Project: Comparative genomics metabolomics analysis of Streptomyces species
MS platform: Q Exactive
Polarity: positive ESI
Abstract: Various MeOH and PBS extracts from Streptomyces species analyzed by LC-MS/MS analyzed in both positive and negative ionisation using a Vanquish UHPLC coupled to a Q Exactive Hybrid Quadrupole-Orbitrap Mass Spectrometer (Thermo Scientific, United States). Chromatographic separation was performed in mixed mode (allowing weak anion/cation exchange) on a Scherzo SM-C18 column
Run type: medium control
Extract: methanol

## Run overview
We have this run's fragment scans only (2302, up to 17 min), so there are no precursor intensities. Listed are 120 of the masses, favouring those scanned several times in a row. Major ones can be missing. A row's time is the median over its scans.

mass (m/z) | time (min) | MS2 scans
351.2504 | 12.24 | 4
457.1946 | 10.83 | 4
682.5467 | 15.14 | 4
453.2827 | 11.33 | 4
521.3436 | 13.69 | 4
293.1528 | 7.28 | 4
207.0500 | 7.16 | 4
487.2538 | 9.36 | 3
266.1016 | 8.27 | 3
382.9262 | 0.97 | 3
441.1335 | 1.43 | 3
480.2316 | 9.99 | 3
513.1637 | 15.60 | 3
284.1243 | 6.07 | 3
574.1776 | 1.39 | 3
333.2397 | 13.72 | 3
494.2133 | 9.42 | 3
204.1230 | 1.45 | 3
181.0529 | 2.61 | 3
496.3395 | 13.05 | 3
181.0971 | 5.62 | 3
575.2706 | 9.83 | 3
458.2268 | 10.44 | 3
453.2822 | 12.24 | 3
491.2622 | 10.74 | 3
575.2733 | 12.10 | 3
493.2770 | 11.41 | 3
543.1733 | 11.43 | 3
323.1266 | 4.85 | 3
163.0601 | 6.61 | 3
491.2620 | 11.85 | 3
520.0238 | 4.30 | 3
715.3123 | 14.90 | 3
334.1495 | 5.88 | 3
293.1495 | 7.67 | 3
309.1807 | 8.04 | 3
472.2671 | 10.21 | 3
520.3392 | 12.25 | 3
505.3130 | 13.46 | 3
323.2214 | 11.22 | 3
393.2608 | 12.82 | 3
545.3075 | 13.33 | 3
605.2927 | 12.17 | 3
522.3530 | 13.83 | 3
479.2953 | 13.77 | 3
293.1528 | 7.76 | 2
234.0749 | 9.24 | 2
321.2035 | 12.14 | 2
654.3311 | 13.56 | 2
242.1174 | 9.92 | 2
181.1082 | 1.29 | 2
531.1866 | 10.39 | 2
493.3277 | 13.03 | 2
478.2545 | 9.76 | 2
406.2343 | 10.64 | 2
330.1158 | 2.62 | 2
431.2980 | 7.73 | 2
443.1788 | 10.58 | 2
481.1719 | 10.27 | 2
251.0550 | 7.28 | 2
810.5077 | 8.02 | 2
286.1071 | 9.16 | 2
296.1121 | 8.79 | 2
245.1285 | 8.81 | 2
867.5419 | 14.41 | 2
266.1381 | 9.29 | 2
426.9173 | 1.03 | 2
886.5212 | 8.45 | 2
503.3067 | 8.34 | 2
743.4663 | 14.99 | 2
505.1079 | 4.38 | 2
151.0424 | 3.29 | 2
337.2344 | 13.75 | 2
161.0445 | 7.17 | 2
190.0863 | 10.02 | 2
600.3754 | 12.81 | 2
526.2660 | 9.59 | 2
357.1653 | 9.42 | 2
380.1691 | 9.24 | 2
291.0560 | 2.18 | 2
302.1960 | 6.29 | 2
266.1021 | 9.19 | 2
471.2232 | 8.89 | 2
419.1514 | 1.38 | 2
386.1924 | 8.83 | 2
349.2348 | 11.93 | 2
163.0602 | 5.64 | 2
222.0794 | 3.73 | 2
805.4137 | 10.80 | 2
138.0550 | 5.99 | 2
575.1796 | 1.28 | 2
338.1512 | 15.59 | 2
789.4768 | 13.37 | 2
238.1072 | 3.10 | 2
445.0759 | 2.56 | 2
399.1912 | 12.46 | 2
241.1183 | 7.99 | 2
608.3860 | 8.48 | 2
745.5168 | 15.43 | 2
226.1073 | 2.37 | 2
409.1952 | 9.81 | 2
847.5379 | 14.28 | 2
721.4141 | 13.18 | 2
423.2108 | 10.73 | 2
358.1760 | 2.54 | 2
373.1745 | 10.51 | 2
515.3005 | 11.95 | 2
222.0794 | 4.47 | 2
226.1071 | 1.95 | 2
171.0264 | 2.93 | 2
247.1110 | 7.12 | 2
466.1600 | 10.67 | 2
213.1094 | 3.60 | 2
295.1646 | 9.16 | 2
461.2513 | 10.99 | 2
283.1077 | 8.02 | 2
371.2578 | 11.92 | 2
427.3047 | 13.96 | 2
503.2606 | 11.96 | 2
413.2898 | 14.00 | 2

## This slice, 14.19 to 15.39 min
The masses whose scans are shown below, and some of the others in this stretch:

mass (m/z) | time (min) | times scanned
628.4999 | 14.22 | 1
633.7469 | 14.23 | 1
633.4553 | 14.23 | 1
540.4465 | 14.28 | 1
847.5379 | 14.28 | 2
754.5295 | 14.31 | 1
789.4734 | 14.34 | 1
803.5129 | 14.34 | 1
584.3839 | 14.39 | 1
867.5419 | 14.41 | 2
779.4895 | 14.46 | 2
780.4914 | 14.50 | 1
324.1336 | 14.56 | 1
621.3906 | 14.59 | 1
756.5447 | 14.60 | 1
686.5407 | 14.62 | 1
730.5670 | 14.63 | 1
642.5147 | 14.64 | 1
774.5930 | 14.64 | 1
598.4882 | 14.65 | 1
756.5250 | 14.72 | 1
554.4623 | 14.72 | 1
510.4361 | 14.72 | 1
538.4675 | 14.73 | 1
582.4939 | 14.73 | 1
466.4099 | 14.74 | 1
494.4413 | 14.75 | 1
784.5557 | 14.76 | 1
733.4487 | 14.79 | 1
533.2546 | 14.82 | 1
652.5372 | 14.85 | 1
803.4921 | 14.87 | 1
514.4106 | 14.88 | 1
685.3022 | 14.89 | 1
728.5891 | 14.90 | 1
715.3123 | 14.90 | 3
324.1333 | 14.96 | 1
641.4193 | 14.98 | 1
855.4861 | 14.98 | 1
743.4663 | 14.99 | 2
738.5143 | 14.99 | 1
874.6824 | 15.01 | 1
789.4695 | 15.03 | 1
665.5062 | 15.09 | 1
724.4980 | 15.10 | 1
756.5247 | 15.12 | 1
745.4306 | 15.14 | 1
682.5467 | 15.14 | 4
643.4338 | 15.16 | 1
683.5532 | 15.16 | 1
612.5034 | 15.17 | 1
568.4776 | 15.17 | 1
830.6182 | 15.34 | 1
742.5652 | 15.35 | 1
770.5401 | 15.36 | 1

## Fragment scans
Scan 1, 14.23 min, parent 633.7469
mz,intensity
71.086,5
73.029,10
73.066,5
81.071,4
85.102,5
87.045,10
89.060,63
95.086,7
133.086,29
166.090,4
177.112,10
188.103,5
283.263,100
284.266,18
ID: Low-mass fragments fit 133.086 C6H13O3+, 95.086 C7H11+, 89.060 C4H9O2+, 87.045 C4H7O2+. Possible markers: 133.086 (polyethylene glycol unit), 89.060 (polyethylene glycol unit). No formula scored well. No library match.

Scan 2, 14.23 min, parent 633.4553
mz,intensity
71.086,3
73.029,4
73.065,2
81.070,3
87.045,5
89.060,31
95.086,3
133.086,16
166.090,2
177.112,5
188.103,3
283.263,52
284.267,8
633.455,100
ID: C32H66NaO10+; most likely C32H66O10 as [M+Na]+. No structure assigned. Confidence 0.92. Class: Organooxygen compounds. Another ion of the same compound would help confirm this.
Peak formulas, by exact mass:
71.086 = C5H11+
73.029 = C3H5O2+
73.065 = C4H9O+
81.070 = C6H9+
87.045 = C4H7O2+
89.060 = C4H9O2+
95.086 = C7H11+
133.086 = C6H13O3+
177.112 = C8H17O4+
283.263 = C18H35O2+
633.455 = precursor

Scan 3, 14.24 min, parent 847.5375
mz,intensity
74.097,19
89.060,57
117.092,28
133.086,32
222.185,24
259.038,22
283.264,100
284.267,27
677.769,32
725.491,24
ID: Low-mass fragments fit 133.086 C6H13O3+, 89.060 C4H9O2+. Possible markers: 133.086 (polyethylene glycol unit), 89.060 (polyethylene glycol unit). No formula scored well. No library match.

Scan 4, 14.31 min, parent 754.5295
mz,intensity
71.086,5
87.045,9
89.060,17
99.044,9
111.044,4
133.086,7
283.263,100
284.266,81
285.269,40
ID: C38H76NO13+; most likely C38H72O13 as [M+NH4]+. No structure assigned. Some main peaks are unassigned, so the spectrum may be mixed.

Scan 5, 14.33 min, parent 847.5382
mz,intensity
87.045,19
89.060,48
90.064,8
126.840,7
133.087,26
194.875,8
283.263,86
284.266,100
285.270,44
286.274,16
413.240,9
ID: Low-mass fragments fit 133.087 C6H13O3+, 89.060 C4H9O2+. Possible markers: 133.087 (polyethylene glycol unit), 89.060 (polyethylene glycol unit). No formula scored well. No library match.

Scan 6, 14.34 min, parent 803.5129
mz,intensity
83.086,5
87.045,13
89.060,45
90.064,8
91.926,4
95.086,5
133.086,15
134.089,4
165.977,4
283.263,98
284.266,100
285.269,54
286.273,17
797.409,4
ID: Low-mass fragments fit 133.086 C6H13O3+, 89.060 C4H9O2+. Possible markers: 133.086 (polyethylene glycol unit), 89.060 (polyethylene glycol unit). No formula scored well. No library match.

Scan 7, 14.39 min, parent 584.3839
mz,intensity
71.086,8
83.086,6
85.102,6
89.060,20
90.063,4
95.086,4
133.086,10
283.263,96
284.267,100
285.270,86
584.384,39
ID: Low-mass fragments fit 133.086 C6H13O3+, 89.060 C4H9O2+, 85.102 C6H13+. Possible markers: 89.060 (polyethylene glycol unit). No formula scored well. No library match.

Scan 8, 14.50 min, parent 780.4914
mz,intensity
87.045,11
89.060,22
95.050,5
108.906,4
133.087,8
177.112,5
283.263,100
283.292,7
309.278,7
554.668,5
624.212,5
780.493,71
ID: Low-mass fragments fit 133.087 C6H13O3+, 89.060 C4H9O2+, 87.045 C4H7O2+. Possible markers: 89.060 (polyethylene glycol unit). No formula scored well. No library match.

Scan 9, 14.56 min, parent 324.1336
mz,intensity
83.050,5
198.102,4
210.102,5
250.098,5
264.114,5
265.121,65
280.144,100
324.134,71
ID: Tentative composition C18H18N3O3+. A better scan would help confirm this. Confidence 0.68.
Peak formulas, by exact mass:
83.050 = C5H7O+
198.102 = C12H12N3+
210.102 = C13H12N3+
250.098 = C15H12N3O+
264.114 = C16H14N3O+
265.121 = C16H15N3O+•
280.144 = C17H18N3O+
324.134 = precursor

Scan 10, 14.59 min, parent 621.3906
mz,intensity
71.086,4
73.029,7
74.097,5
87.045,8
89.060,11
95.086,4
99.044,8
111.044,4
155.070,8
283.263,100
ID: Low-mass fragments fit 155.070 C8H11O3+, 99.044 C5H7O2+, 89.060 C4H9O2+, 87.045 C4H7O2+. Tentative formulas, best first: C35H58O7P+, score 0.28. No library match.

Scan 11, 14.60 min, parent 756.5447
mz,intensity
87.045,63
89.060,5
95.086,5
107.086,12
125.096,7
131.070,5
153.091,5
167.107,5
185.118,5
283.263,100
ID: C38H78NO13+; most likely C38H74O13 as [M+NH4]+. No structure assigned. Confidence 0.93.
Chance of each structure for C38H74O13 [M+NH4]+:
CCCCCCCCCCCCCCCC(=O)OCCOCCOCCOCCOCCOCCOCCOCCOCCOCCC(=O)OC, p=0.43
CCCCCCCCCCCCCCCC(=O)OCCOCCOCCOCCOCCOCCOCCOCCOCCOCCOC(C)=O, p=0.12
none of these, p=0.45
Peak formulas, by exact mass:
87.045 = C4H7O2+
89.060 = C4H9O2+
95.086 = C7H11+
107.086 = C8H11+
125.096 = C8H13O+
131.070 = C6H11O3+
153.091 = C9H13O2+
167.107 = C10H15O2+
185.118 = C10H17O3+
283.263 = C18H35O2+

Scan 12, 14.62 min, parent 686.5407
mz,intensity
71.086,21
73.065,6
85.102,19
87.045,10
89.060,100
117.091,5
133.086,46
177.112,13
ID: Tentatively CCCCCCCCCCCCCCCOCCOCCOCCOCCOCCOCCOCCOCCOCCOCCO or a related isomer (C35H72O11, [M+NH4]+). Confidence 0.52. Class: Organooxygen compounds.
Chance of each structure for C35H72O11 [M+NH4]+:
CCCCCCCCCCCCCCCOCCOCCOCCOCCOCCOCCOCCOCCOCCOCCO, p=0.40
none of these, p=0.60
Peak formulas, by exact mass:
71.086 = C5H11+
73.065 = C4H9O+
85.102 = C6H13+
87.045 = C4H7O2+
89.060 = C4H9O2+
117.091 = C6H13O2+
133.086 = C6H13O3+
177.112 = C8H17O4+

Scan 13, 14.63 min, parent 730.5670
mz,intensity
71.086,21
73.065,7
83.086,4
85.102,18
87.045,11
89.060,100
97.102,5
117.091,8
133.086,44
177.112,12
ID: Tentatively CCCCCCCCCCCCCCCOCCOCCOCCOCCOCCOCCOCCOCCOCCOCCOCCO or a related isomer (C37H76O12, [M+NH4]+). Confidence 0.52.
Peak formulas, by exact mass:
71.086 = C5H11+
73.065 = C4H9O+
83.086 = C6H11+
85.102 = C6H13+
87.045 = C4H7O2+
89.060 = C4H9O2+
97.102 = C7H13+
117.091 = C6H13O2+
133.086 = C6H13O3+
177.112 = C8H17O4+

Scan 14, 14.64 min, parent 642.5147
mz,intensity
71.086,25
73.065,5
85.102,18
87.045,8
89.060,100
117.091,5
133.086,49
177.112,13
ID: Level 3: related to the [M+NH4]+ ion of Polidocanol, CCCCCCCCCCCCOCCOCCOCCOCCOCCOCCOCCOCCOCCO, with +C3H6 (+42.0470 Da). Likely C33H68O10, observed as [M+NH4]+. Reads as C3H6 more (longer chain). The scaffold is a hypothesis.
Peak formulas, by exact mass:
71.086 = C5H11+
73.065 = C4H9O+
85.102 = C6H13+
87.045 = C4H7O2+
89.060 = C4H9O2+
117.091 = C6H13O2+
133.086 = C6H13O3+
177.112 = C8H17O4+

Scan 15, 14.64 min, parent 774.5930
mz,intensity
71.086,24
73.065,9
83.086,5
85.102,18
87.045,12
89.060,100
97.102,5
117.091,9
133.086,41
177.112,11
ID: C39H84NO13+; most likely C39H80O13 as [M+NH4]+. No structure assigned. Confidence 0.98.
Chance of each structure for C39H80O13 [M+NH4]+:
CCCCCCCCCCCCCCCOCCOCCOCCOCCOCCOCCOCCOCCOCCOCCOCCOCCO, p=0.49
none of these, p=0.51
Peak formulas, by exact mass:
71.086 = C5H11+
73.065 = C4H9O+
83.086 = C6H11+
85.102 = C6H13+
87.045 = C4H7O2+
89.060 = C4H9O2+
97.102 = C7H13+
117.091 = C6H13O2+
133.086 = C6H13O3+
177.112 = C8H17O4+

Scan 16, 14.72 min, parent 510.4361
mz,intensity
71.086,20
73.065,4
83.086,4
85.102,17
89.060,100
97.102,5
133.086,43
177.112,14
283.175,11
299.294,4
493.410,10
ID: C27H60NO7+; most likely C27H56O7 as [M+NH4]+. No structure assigned. Confidence 0.98.
Chance of each structure for C27H56O7 [M+NH4]+:
CCCCCCCCCCCCCCCOCCOCCOCCOCCOCCOCCO, p=0.50
none of these, p=0.50
Peak formulas, by exact mass:
71.086 = C5H11+
73.065 = C4H9O+
83.086 = C6H11+
85.102 = C6H13+
97.102 = C7H13+
283.175 = C12H27O7+
493.410 = C27H57O7+

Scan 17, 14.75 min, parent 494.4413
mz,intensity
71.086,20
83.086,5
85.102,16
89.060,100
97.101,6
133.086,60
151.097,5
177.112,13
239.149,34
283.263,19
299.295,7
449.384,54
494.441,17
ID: Precursor loses C2H7N to 449.384. Low-mass fragments fit 133.086 C6H13O3+, 97.101 C7H13+, 89.060 C4H9O2+, 85.102 C6H13+. Possible markers: 133.086 (polyethylene glycol unit), 89.060 (polyethylene glycol unit). No formula scored well. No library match.

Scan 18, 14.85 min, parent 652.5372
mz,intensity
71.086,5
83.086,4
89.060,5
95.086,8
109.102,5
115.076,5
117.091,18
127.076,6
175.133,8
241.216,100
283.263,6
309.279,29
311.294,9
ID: Low-mass fragments fit 127.076 C7H11O2+, 117.091 C6H13O2+, 109.102 C8H13+, 95.086 C7H11+. No formula scored well. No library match.

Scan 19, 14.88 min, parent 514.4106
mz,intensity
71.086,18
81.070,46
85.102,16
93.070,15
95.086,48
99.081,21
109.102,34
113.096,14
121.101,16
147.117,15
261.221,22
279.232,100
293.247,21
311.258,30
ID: C29H56NO6+; most likely C29H52O6 as [M+NH4]+. No structure assigned. Confidence 0.85.
Peak formulas, by exact mass:
71.086 = C5H11+
81.070 = C6H9+
85.102 = C6H13+
93.070 = C7H9+
95.086 = C7H11+
99.081 = C6H11O+
109.102 = C8H13+
113.096 = C7H13O+
121.101 = C9H13+
147.117 = C11H15+
261.221 = C18H29O+
279.232 = C18H31O2+
293.247 = C19H33O2+
311.258 = C19H35O3+

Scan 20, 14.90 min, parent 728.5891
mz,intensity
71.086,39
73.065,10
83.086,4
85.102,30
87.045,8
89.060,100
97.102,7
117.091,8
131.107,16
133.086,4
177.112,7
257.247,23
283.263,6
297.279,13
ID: Tentatively CCCCCCCCCCCCOCC(C)OCC(C)OCC(C)OCC(C)OCC(C)OCC(C)OCCOCCOCCOCCO or a related isomer (C38H78O11, [M+NH4]+). Confidence 0.51. Class: Organooxygen compounds.
Peak formulas, by exact mass:
71.086 = C5H11+
73.065 = C4H9O+
83.086 = C6H11+
85.102 = C6H13+
87.045 = C4H7O2+
97.102 = C7H13+
117.091 = C6H13O2+
131.107 = C7H15O2+
257.247 = C16H33O2+
283.263 = C18H35O2+
297.279 = C19H37O2+

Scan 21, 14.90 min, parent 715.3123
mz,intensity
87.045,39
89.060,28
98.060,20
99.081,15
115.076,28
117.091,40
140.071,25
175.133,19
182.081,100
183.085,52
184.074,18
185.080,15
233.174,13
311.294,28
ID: Low-mass fragments fit 140.071 C7H10NO2+, 117.091 C6H13O2+, 115.076 C6H11O2+, 99.081 C6H11O+, 98.060 C5H8NO+, 89.060 C4H9O2+, 87.045 C4H7O2+. Possible markers: 89.060 (polyethylene glycol unit). No formula scored well. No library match.

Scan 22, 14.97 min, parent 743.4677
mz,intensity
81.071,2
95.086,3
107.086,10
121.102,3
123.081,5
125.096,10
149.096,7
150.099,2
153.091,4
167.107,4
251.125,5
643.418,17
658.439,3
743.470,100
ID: C41H68NaO10+; most likely C41H68O10 as [M+Na]+. No structure assigned. Another ion of the same compound would help confirm this. Confidence 0.76.
Peak formulas, by exact mass:
81.071 = C6H9+
95.086 = C7H11+
107.086 = C8H11+
121.102 = C9H13+
123.081 = C8H11O+
125.096 = C8H13O+
149.096 = C10H13O+
153.091 = C9H13O2+
167.107 = C10H15O2+
251.125 = C12H20NaO4+
643.418 = C36H60NaO8+
743.470 = precursor

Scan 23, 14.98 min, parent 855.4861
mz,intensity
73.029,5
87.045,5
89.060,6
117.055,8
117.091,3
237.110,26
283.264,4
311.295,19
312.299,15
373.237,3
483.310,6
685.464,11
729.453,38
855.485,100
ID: Low-mass fragments fit 117.091 C6H13O2+, 117.055 C5H9O3+, 89.060 C4H9O2+, 87.045 C4H7O2+. Possible markers: 89.060 (polyethylene glycol unit). No formula scored well. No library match.

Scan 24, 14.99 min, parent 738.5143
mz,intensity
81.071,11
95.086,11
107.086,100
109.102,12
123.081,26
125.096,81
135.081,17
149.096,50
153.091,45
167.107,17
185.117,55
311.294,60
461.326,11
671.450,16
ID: C41H72NO10+; most likely C41H68O10 as [M+NH4]+. No structure assigned. Confidence 0.96.
Peak formulas, by exact mass:
81.071 = C6H9+
95.086 = C7H11+
107.086 = C8H11+
109.102 = C8H13+
123.081 = C8H11O+
125.096 = C8H13O+
135.081 = C9H11O+
149.096 = C10H13O+
153.091 = C9H13O2+
167.107 = C10H15O2+
185.117 = C10H17O3+
311.294 = C20H39O2+
461.326 = C28H45O5+

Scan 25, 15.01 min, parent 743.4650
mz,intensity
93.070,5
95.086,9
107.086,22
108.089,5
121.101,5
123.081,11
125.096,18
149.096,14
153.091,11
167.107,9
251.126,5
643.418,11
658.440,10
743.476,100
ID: Low-mass fragments fit 149.096 C10H13O+, 125.096 C8H13O+, 123.081 C8H11O+, 121.101 C9H13+, 107.086 C8H11+, 95.086 C7H11+, 93.070 C7H9+. No formula scored well. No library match.

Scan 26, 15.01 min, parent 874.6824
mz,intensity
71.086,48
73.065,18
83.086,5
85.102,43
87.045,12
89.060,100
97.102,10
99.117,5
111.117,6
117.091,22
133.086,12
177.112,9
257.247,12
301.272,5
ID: C45H96NO14+; most likely C45H92O14 as [M+NH4]+. No structure assigned. Confidence 0.71.
Peak formulas, by exact mass:
71.086 = C5H11+
73.065 = C4H9O+
83.086 = C6H11+
85.102 = C6H13+
87.045 = C4H7O2+
89.060 = C4H9O2+
97.102 = C7H13+
99.117 = C7H15+
111.117 = C8H15+
117.091 = C6H13O2+
133.086 = C6H13O3+
177.112 = C8H17O4+
257.247 = C16H33O2+

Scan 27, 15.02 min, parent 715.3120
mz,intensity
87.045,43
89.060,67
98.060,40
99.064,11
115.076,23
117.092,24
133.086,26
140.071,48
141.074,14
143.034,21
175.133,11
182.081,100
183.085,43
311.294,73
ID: Low-mass fragments fit 143.034 C6H7O4+, 140.071 C7H10NO2+, 133.086 C6H13O3+, 117.092 C6H13O2+, 115.076 C6H11O2+, 98.060 C5H8NO+, 89.060 C4H9O2+, 87.045 C4H7O2+. Possible markers: 133.086 (polyethylene glycol unit), 89.060 (polyethylene glycol unit). No formula scored well. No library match.

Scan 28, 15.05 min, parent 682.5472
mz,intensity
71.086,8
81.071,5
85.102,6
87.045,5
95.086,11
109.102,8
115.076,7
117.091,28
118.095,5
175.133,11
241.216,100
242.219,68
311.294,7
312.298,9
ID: Tentatively CCCCCCCCCCCCCCCCCC(=O)OCCOCCOCCOCCOCCOCCOCCOCCOCC or a related isomer (C36H72O10, [M+NH4]+). A better scan would help confirm this. Confidence 0.59.
Peak formulas, by exact mass:
71.086 = C5H11+
81.071 = C6H9+
85.102 = C6H13+
87.045 = C4H7O2+
95.086 = C7H11+
109.102 = C8H13+
115.076 = C6H11O2+
117.091 = C6H13O2+
175.133 = C9H19O3+
241.216 = C15H29O2+
311.294 = C20H39O2+

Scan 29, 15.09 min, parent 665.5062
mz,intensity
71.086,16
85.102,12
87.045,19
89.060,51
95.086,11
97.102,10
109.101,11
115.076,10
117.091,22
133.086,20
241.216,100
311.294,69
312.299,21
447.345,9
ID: Low-mass fragments fit 133.086 C6H13O3+, 117.091 C6H13O2+, 115.076 C6H11O2+, 109.101 C8H13+, 95.086 C7H11+, 89.060 C4H9O2+, 87.045 C4H7O2+. Possible markers: 133.086 (polyethylene glycol unit), 89.060 (polyethylene glycol unit). No formula scored well. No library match.

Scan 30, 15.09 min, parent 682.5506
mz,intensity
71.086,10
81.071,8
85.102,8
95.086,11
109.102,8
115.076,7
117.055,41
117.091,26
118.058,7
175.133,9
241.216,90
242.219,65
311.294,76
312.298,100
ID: Low-mass fragments fit 117.091 C6H13O2+, 117.055 C5H9O3+, 115.076 C6H11O2+, 109.102 C8H13+, 95.086 C7H11+, 85.102 C6H13+. No formula scored well. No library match.

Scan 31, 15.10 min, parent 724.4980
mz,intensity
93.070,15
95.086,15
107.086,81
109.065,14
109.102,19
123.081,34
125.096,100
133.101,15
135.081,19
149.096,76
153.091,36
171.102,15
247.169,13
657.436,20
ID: C40H70NO10+; most likely C40H66O10 as [M+NH4]+. No structure assigned. Confidence 0.98.
Chance of each structure for C40H66O10 [M+NH4]+:
COC1CC(CC2CCC(C)C(C(C)C(=O)O)O2)OC2(OC(C)(C3CCC(C)(C4OC(C5OC(C=O)C(C)CC5C)CC4C)O3)CC2C)C1C, p=0.45
none of these, p=0.55
Peak formulas, by exact mass:
93.070 = C7H9+
95.086 = C7H11+
107.086 = C8H11+
109.065 = C7H9O+
109.102 = C8H13+
123.081 = C8H11O+
125.096 = C8H13O+
133.101 = C10H13+
135.081 = C9H11O+
149.096 = C10H13O+
153.091 = C9H13O2+
171.102 = C9H15O3+
247.169 = C16H23O2+
657.436 = C39H61O8+

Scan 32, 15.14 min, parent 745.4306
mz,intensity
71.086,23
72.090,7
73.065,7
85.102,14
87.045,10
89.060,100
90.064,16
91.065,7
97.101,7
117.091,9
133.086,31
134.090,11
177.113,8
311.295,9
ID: Tentative composition C40H66KO10+. Another ion of the same compound would help confirm this. Confidence 0.67.
Peak formulas, by exact mass:
71.086 = C5H11+
73.065 = C4H9O+
85.102 = C6H13+
87.045 = C4H7O2+
97.101 = C7H13+
117.091 = C6H13O2+
311.295 = C20H39O2+

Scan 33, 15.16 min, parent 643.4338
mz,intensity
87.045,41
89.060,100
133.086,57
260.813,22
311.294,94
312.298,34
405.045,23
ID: Low-mass fragments fit 133.086 C6H13O3+, 89.060 C4H9O2+. Possible markers: 133.086 (polyethylene glycol unit), 89.060 (polyethylene glycol unit). No formula scored well. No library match.

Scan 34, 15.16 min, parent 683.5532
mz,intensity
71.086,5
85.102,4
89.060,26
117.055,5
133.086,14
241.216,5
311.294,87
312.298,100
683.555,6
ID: Low-mass fragments fit 133.086 C6H13O3+, 117.055 C5H9O3+, 89.060 C4H9O2+. Possible markers: 89.060 (polyethylene glycol unit). No formula scored well. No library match.

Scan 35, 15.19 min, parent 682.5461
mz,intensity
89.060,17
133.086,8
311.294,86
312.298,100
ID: Ion formula C36H76NO10+; adduct and structure open. Confidence 0.98. Class: Fatty Acyls.
Peak formulas, by exact mass:
311.294 = C20H39O2+

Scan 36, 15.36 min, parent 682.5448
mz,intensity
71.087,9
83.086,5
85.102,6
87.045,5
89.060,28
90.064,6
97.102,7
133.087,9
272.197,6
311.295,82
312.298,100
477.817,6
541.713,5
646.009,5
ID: Low-mass fragments fit 133.087 C6H13O3+, 97.102 C7H13+, 89.060 C4H9O2+. Possible markers: 89.060 (polyethylene glycol unit). No formula scored well. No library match.

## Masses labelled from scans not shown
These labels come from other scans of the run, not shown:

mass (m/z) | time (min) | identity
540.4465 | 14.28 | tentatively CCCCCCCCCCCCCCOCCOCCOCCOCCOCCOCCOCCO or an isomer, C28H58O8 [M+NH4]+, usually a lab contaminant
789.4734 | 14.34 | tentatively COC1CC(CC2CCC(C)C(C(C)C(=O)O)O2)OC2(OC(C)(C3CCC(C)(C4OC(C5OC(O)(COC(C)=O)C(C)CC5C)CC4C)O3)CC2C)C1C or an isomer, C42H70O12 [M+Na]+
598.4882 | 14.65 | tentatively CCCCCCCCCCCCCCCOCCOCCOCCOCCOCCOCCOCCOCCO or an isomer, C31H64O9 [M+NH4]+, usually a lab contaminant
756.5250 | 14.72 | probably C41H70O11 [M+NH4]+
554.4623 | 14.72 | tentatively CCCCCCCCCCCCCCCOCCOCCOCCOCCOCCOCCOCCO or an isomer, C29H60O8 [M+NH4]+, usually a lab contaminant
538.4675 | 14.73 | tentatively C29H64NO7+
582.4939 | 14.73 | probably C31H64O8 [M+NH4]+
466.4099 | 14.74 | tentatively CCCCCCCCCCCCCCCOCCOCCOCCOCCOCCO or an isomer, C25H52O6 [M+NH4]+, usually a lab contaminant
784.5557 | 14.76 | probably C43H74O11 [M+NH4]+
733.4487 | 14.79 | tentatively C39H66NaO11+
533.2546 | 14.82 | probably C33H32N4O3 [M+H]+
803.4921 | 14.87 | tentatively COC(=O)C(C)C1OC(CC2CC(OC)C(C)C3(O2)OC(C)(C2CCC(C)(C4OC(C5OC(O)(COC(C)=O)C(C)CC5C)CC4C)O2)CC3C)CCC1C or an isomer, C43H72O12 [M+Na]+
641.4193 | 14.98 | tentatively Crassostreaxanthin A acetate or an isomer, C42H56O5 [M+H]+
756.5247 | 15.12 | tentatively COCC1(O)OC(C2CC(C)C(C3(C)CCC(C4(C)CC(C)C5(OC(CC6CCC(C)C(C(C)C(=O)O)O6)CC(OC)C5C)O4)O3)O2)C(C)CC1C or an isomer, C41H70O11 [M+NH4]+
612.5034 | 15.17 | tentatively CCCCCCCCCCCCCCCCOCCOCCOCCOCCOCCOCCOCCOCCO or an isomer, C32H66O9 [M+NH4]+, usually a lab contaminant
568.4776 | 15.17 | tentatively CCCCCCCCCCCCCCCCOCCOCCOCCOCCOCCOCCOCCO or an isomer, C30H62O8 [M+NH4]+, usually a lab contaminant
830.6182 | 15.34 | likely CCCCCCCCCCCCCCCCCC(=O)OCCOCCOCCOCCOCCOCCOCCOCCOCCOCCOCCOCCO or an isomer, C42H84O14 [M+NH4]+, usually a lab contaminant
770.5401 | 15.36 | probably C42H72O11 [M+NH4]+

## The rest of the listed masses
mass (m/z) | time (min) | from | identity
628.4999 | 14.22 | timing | probably [M+NH4]+ of the molecule that gives 633.4553 (C32H66O10)
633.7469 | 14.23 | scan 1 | no label
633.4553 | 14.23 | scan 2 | probably C32H66O10 [M+Na]+
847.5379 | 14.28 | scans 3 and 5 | no label
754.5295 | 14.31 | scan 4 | probably C38H72O13 [M+NH4]+ (the spectrum may be mixed)
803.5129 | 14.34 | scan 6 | no label
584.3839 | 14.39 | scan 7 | no label
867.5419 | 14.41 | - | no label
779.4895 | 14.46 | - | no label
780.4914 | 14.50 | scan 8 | no label
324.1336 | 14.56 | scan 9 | tentatively C18H18N3O3+
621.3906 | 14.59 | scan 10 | no label
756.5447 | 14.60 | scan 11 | probably C38H74O13 [M+NH4]+
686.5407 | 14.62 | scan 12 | tentatively CCCCCCCCCCCCCCCOCCOCCOCCOCCOCCOCCOCCOCCOCCOCCO or an isomer, C35H72O11 [M+NH4]+, usually a lab contaminant
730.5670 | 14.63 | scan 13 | tentatively CCCCCCCCCCCCCCCOCCOCCOCCOCCOCCOCCOCCOCCOCCOCCOCCO or an isomer, C37H76O12 [M+NH4]+, usually a lab contaminant
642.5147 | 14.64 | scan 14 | probably C33H68O10 [M+NH4]+, in a PEG-type series, so probably a contaminant
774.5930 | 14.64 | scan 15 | probably C39H80O13 [M+NH4]+
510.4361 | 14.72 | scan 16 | probably C27H56O7 [M+NH4]+, in a PEG-type series, so probably a contaminant
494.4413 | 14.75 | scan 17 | no label
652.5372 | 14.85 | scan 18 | no label
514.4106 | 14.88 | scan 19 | probably C29H52O6 [M+NH4]+
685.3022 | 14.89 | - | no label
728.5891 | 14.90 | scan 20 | tentatively CCCCCCCCCCCCOCC(C)OCC(C)OCC(C)OCC(C)OCC(C)OCC(C)OCCOCCOCCOCCO or an isomer, C38H78O11 [M+NH4]+, usually a lab contaminant
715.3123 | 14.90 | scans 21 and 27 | no label
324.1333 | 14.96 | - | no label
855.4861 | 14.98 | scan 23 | no label
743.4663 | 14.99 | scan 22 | probably C41H68O10 [M+Na]+
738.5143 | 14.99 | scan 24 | probably C41H68O10 [M+NH4]+
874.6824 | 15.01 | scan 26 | probably C45H92O14 [M+NH4]+
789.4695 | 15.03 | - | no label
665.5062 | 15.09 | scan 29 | no label
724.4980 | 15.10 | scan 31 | probably C40H66O10 [M+NH4]+
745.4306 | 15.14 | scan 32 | tentatively C40H66KO10+
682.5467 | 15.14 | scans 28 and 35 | tentatively CCCCCCCCCCCCCCCCCC(=O)OCCOCCOCCOCCOCCOCCOCCOCCOCC or an isomer, C36H72O10 [M+NH4]+, usually a lab contaminant
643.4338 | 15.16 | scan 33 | no label
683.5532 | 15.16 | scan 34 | no label
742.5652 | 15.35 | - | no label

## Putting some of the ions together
- At 14.23 min, 2 masses probably come from one molecule, C32H66O10: 633.4553 [M+Na]+ and 628.4999 [M+NH4]+.